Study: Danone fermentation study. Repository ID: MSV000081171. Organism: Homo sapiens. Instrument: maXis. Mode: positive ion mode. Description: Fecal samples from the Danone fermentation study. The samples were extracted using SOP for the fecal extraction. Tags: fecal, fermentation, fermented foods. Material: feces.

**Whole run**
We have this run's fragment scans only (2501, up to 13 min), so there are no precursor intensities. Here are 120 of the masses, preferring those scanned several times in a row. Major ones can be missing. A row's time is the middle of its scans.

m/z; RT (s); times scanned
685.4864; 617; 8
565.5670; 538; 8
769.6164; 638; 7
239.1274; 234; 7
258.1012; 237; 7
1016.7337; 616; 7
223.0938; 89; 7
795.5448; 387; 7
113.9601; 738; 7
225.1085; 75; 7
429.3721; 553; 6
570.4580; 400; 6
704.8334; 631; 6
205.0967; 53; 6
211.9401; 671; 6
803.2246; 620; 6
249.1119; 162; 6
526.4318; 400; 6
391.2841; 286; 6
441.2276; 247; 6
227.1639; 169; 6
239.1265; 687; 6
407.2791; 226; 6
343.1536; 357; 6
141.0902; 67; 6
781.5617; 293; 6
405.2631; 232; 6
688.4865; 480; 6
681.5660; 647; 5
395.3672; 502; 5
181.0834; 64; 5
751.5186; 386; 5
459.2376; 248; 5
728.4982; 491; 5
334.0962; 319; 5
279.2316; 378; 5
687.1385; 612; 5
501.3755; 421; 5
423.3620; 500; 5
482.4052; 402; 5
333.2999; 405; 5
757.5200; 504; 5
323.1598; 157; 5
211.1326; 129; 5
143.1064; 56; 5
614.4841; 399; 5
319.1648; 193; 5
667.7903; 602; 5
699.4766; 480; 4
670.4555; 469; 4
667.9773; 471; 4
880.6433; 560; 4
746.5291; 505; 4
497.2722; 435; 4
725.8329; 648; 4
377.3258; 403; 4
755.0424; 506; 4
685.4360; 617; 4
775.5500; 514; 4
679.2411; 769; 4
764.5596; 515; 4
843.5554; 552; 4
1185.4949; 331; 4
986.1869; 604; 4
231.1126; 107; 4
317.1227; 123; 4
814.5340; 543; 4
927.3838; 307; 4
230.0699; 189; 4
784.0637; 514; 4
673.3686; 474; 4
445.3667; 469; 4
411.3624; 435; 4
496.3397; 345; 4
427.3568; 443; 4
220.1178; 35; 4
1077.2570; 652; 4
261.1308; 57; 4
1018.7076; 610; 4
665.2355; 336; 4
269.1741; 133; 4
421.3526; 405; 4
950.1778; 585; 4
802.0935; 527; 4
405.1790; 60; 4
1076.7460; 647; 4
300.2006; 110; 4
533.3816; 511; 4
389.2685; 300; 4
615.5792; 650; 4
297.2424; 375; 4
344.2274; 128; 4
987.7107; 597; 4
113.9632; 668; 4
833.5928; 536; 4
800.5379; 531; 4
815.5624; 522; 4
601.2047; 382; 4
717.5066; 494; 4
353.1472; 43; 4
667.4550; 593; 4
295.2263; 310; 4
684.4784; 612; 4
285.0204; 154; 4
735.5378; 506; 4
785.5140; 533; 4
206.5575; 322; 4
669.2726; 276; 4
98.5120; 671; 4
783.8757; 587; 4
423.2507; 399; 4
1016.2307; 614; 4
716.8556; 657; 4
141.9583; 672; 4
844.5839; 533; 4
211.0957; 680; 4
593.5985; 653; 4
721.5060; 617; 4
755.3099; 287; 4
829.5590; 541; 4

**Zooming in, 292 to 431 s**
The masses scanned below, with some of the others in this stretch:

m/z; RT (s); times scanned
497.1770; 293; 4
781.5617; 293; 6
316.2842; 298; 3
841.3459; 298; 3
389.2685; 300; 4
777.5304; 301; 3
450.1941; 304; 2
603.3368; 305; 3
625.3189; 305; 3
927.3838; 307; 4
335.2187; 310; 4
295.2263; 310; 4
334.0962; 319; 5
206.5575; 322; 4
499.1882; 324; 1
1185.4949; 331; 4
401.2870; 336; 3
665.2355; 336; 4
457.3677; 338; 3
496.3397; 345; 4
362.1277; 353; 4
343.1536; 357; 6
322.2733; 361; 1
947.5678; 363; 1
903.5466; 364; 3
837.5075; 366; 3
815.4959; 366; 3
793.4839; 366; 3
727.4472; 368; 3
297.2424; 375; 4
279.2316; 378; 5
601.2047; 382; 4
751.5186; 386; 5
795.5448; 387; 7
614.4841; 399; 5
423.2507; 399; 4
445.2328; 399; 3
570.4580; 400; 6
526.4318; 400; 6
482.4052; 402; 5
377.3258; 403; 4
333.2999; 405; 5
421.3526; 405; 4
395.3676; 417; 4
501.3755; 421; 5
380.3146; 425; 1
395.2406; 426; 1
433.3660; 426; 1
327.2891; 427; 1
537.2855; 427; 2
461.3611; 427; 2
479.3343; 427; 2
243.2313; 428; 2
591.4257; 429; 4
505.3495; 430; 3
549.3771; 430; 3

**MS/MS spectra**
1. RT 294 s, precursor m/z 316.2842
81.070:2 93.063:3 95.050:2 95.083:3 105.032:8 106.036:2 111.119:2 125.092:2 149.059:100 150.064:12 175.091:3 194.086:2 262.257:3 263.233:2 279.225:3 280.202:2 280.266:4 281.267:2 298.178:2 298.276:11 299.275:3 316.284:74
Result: Tentative composition C18H38NO3+. This scan alone may not settle the call.

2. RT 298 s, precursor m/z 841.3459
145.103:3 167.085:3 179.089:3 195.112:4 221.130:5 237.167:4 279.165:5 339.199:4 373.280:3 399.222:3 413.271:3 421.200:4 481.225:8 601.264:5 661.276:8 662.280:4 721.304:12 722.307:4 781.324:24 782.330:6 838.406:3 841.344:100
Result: Tentative composition C38H58NaO19+. This scan alone may not settle the call.
Peaks:
- 841.344 C38H58NaO19+ precursor
- 781.324 C36H54NaO17+ (C2H4O2 lost)
- 481.225 C19H38NaO12+
- 421.200 C26H29O5+
- 399.222 C17H35O10+
- 339.199 C15H31O8+
- 167.085 C13H11+

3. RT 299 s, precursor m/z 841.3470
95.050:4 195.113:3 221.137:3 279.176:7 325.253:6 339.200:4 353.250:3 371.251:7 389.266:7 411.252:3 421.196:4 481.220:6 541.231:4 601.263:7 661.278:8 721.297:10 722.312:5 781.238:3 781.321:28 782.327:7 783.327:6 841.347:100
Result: Tentative composition C38H58NaO19+. This scan alone may not settle the call.

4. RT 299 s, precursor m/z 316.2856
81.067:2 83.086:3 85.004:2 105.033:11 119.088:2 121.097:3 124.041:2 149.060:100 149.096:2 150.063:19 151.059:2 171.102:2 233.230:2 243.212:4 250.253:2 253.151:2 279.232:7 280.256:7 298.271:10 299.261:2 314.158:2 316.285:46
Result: Tentative composition C18H38NO3+. This scan alone may not settle the call.

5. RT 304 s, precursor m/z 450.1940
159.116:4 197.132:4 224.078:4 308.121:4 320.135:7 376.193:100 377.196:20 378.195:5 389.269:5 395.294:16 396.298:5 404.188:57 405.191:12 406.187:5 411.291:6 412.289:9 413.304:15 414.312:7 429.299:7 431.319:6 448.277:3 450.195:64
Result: Neutral losses: CH2O2 to 404.188, C2H2O3 to 376.193.

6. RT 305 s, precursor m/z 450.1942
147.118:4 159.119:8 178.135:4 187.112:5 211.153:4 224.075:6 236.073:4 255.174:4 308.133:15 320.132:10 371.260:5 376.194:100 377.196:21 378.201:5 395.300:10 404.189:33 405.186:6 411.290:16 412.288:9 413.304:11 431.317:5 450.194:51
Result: Neutral losses: CH2O2 to 404.189, C2H2O3 to 376.194.

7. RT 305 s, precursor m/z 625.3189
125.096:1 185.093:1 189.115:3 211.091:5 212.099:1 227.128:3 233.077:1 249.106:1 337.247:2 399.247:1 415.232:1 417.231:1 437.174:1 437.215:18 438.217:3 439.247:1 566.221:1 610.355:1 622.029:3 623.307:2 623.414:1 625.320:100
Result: Tentative composition C30H50NaO12+. This scan alone may not settle the call.
Peaks:
- 625.320 C30H50NaO12+ precursor
- 439.247 C27H35O5+
- 417.231 C17H37O11+
- 415.232 C21H35O8+
- 227.128 C12H19O4+
- 185.093 C11H14NaO+
- 125.096 C8H13O+

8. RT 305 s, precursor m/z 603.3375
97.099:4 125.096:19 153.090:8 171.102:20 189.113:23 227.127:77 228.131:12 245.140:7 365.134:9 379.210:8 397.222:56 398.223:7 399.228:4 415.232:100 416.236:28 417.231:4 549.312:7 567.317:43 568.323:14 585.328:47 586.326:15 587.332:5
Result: Tentative composition C30H51O12+.
Peaks:
- 585.328 C30H49O11+ (H2O lost)
- 568.323 C30H48O10+•
- 567.317 C30H47O10+ (2 H2O lost)
- 417.231 C17H37O11+
- 415.232 C21H35O8+
- 397.222 C21H33O7+
- 379.210 C21H31O6+
- 227.127 C12H19O4+
- 171.102 C9H15O3+
- 153.090 C9H13O2+
- 125.096 C8H13O+

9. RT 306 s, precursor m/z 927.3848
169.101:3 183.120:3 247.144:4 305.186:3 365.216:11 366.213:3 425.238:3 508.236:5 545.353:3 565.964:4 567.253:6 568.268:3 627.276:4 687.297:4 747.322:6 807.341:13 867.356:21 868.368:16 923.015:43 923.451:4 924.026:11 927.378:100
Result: Neutral losses: C6H12O6 to 747.322. Small ions: 169.101 C13H13+.

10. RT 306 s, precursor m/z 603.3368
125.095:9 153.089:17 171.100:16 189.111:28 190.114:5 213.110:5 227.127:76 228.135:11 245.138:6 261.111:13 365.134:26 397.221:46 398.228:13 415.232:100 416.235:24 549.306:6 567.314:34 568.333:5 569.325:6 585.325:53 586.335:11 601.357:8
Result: Tentative composition C30H51O12+.
Peaks:
- 586.335 C30H50O11+•
- 585.325 C30H49O11+ (H2O lost)
- 567.314 C30H47O10+ (2 H2O lost)
- 549.306 C30H45O9+ (3 H2O lost)
- 415.232 C21H35O8+
- 398.228 C21H34O7+•
- 397.221 C21H33O7+
- 261.111 C15H17O4+
- 245.138 C12H21O5+
- 227.127 C12H19O4+
- 189.111 C9H17O4+
- 125.095 C8H13O+

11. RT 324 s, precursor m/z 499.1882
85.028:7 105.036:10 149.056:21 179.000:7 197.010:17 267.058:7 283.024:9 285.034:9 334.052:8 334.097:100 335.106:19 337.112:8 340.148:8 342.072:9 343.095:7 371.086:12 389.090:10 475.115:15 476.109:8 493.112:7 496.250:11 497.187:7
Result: Small ions: 85.028 C4H5O2+.

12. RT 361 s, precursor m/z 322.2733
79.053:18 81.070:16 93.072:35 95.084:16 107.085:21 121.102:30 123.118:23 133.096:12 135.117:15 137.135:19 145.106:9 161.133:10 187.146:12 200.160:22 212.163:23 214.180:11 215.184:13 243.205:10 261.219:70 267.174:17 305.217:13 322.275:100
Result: Tentative composition C20H36NO2+. Some main peaks are unassigned, so the spectrum may be mixed.

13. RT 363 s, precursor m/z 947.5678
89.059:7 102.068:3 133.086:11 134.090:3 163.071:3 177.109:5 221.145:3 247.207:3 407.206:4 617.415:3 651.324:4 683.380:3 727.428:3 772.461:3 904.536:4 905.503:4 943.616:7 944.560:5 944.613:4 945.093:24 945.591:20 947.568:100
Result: Small ions: 133.086 C6H13O3+, 89.059 C4H9O2+. Often a marker: 133.086 (polyethylene glycol unit), 89.059 (polyethylene glycol unit); isomers are possible.

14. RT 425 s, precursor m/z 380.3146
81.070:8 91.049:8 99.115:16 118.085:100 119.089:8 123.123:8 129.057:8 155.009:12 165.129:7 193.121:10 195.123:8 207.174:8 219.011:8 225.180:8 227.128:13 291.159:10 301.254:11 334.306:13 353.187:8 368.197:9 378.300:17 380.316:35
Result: Tentatively the lipid FA 18:2 amide of valine (C23H41NO3, [M+H]+).
Peaks:
- 380.316 C23H42NO3+ precursor
- 207.174 C14H23O+
- 193.121 C12H17O2+
- 118.085 C5H12NO2+
- 81.070 C6H9+

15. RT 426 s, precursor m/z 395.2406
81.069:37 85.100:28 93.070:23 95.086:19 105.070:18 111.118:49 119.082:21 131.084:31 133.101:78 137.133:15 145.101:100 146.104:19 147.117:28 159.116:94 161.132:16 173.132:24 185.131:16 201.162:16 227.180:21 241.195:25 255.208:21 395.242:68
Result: Tentative composition C20H36NaO6+.
Peaks:
- 395.242 C20H36NaO6+ precursor
- 241.195 C18H25+
- 227.180 C17H23+
- 185.131 C14H17+
- 173.132 C13H17+
- 161.132 C12H17+
- 159.116 C12H15+
- 147.117 C11H15+
- 145.101 C11H13+
- 137.133 C10H17+
- 133.101 C10H13+
- 131.084 C10H11+
- 105.070 C8H9+
- 95.086 C7H11+
- 93.070 C7H9+
- 85.100 C6H13+
- 81.069 C6H9+

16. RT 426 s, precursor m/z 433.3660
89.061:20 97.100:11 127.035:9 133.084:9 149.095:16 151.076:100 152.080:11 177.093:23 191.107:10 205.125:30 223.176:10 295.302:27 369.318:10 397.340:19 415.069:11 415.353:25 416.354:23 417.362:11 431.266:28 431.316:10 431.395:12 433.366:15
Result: Composition C28H49O3+; not identified further. This scan alone may not settle the call.

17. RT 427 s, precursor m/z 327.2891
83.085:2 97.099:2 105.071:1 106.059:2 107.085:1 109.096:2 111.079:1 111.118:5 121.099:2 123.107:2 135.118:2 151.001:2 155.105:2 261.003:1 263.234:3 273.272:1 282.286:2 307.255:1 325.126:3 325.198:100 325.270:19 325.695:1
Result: Tentative composition C20H39O3+. This scan alone may not settle the call. Some main peaks are unassigned, so the spectrum may be mixed.

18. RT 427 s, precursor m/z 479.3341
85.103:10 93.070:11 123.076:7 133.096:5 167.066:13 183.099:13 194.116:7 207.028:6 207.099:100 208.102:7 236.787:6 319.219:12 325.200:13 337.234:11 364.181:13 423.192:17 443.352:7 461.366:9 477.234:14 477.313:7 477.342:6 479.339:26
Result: Tentative composition C26H48NaO6+.
Peaks:
- 479.339 C26H48NaO6+ precursor
- 337.234 C18H34NaO4+
- 325.200 C18H29O5+
- 207.099 C10H16NaO3+
- 183.099 C8H16NaO3+
- 93.070 C7H9+

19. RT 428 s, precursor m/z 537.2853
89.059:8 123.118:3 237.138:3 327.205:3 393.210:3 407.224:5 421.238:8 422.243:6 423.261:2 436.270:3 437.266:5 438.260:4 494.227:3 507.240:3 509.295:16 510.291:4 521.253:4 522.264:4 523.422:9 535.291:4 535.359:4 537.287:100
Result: Tentative composition C33H37N4O3+.

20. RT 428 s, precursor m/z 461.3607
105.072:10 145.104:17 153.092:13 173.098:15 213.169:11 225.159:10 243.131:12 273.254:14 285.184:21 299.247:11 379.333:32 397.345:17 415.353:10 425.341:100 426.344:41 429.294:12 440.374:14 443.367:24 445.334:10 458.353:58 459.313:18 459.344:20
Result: Composition C29H49O4+; not identified further. This scan alone may not settle the call.

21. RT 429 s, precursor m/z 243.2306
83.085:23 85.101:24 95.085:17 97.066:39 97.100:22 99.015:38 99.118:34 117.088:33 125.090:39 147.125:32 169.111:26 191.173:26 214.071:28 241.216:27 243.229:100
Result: Composition C15H31O2+; not identified further. This scan alone may not settle the call.

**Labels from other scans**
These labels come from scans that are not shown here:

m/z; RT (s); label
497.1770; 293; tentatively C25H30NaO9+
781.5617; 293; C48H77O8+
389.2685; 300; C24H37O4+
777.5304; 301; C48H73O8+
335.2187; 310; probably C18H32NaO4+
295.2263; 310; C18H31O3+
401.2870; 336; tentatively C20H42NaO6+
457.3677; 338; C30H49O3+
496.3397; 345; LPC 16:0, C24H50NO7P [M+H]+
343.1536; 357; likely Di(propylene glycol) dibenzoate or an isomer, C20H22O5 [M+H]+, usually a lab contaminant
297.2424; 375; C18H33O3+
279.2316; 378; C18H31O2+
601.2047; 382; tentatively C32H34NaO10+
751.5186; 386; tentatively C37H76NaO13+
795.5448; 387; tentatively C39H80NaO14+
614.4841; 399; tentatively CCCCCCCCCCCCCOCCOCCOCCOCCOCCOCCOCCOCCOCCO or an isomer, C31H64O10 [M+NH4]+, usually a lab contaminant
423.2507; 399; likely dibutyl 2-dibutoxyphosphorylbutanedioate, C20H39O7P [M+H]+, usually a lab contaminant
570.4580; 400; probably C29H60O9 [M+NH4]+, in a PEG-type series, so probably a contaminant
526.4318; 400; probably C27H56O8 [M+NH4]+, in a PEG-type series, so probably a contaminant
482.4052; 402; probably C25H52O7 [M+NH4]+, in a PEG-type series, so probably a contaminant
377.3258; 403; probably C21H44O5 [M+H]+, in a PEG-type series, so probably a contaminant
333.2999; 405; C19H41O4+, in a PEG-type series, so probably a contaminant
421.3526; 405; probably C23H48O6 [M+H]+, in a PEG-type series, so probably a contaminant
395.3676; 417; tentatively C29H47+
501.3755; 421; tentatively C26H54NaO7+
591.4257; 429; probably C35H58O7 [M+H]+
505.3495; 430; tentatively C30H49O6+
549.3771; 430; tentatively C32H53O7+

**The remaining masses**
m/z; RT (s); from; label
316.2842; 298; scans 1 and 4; tentatively C18H38NO3+
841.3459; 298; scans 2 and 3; tentatively C38H58NaO19+
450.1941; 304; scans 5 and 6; unassigned
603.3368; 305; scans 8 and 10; tentatively C30H51O12+
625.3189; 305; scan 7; tentatively C30H50NaO12+
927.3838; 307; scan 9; unassigned
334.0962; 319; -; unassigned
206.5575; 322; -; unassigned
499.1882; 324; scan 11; unassigned
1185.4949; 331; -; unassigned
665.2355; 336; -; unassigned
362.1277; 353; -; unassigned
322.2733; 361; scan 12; tentatively C20H36NO2+ (the spectrum may be mixed)
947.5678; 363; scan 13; unassigned
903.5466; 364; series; likely a PEG-type polymer or detergent, one of a series with steps of C2H4O
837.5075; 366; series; likely a PEG-type polymer or detergent, one of a series with steps of C2H4O
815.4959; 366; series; likely a PEG-type polymer or detergent, one of a series with steps of C2H4O
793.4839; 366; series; likely a PEG-type polymer or detergent, one of a series with steps of C2H4O
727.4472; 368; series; likely a PEG-type polymer or detergent, one of a series with steps of C2H4O
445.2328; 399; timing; probably [M+Na]+ of the molecule that gives 423.2507 (likely dibutyl 2-dibutoxyphosphorylbutanedioate), usually a lab contaminant
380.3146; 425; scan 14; tentatively FA 18:2 amide of valine, C23H41NO3 [M+H]+
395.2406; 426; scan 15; tentatively C20H36NaO6+
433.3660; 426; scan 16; probably C28H49O3+
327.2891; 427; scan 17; tentatively C20H39O3+ (the spectrum may be mixed)
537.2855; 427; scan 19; tentatively C33H37N4O3+
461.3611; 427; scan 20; probably C29H49O4+
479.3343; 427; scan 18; tentatively C26H48NaO6+
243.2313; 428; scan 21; probably C15H31O2+

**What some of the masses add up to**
- At 399 s, 2 masses probably come from one molecule, likely dibutyl 2-dibutoxyphosphorylbutanedioate (C20H39O7P), usually a lab contaminant: 423.2507 [M+H]+ and 445.2328 [M+Na]+.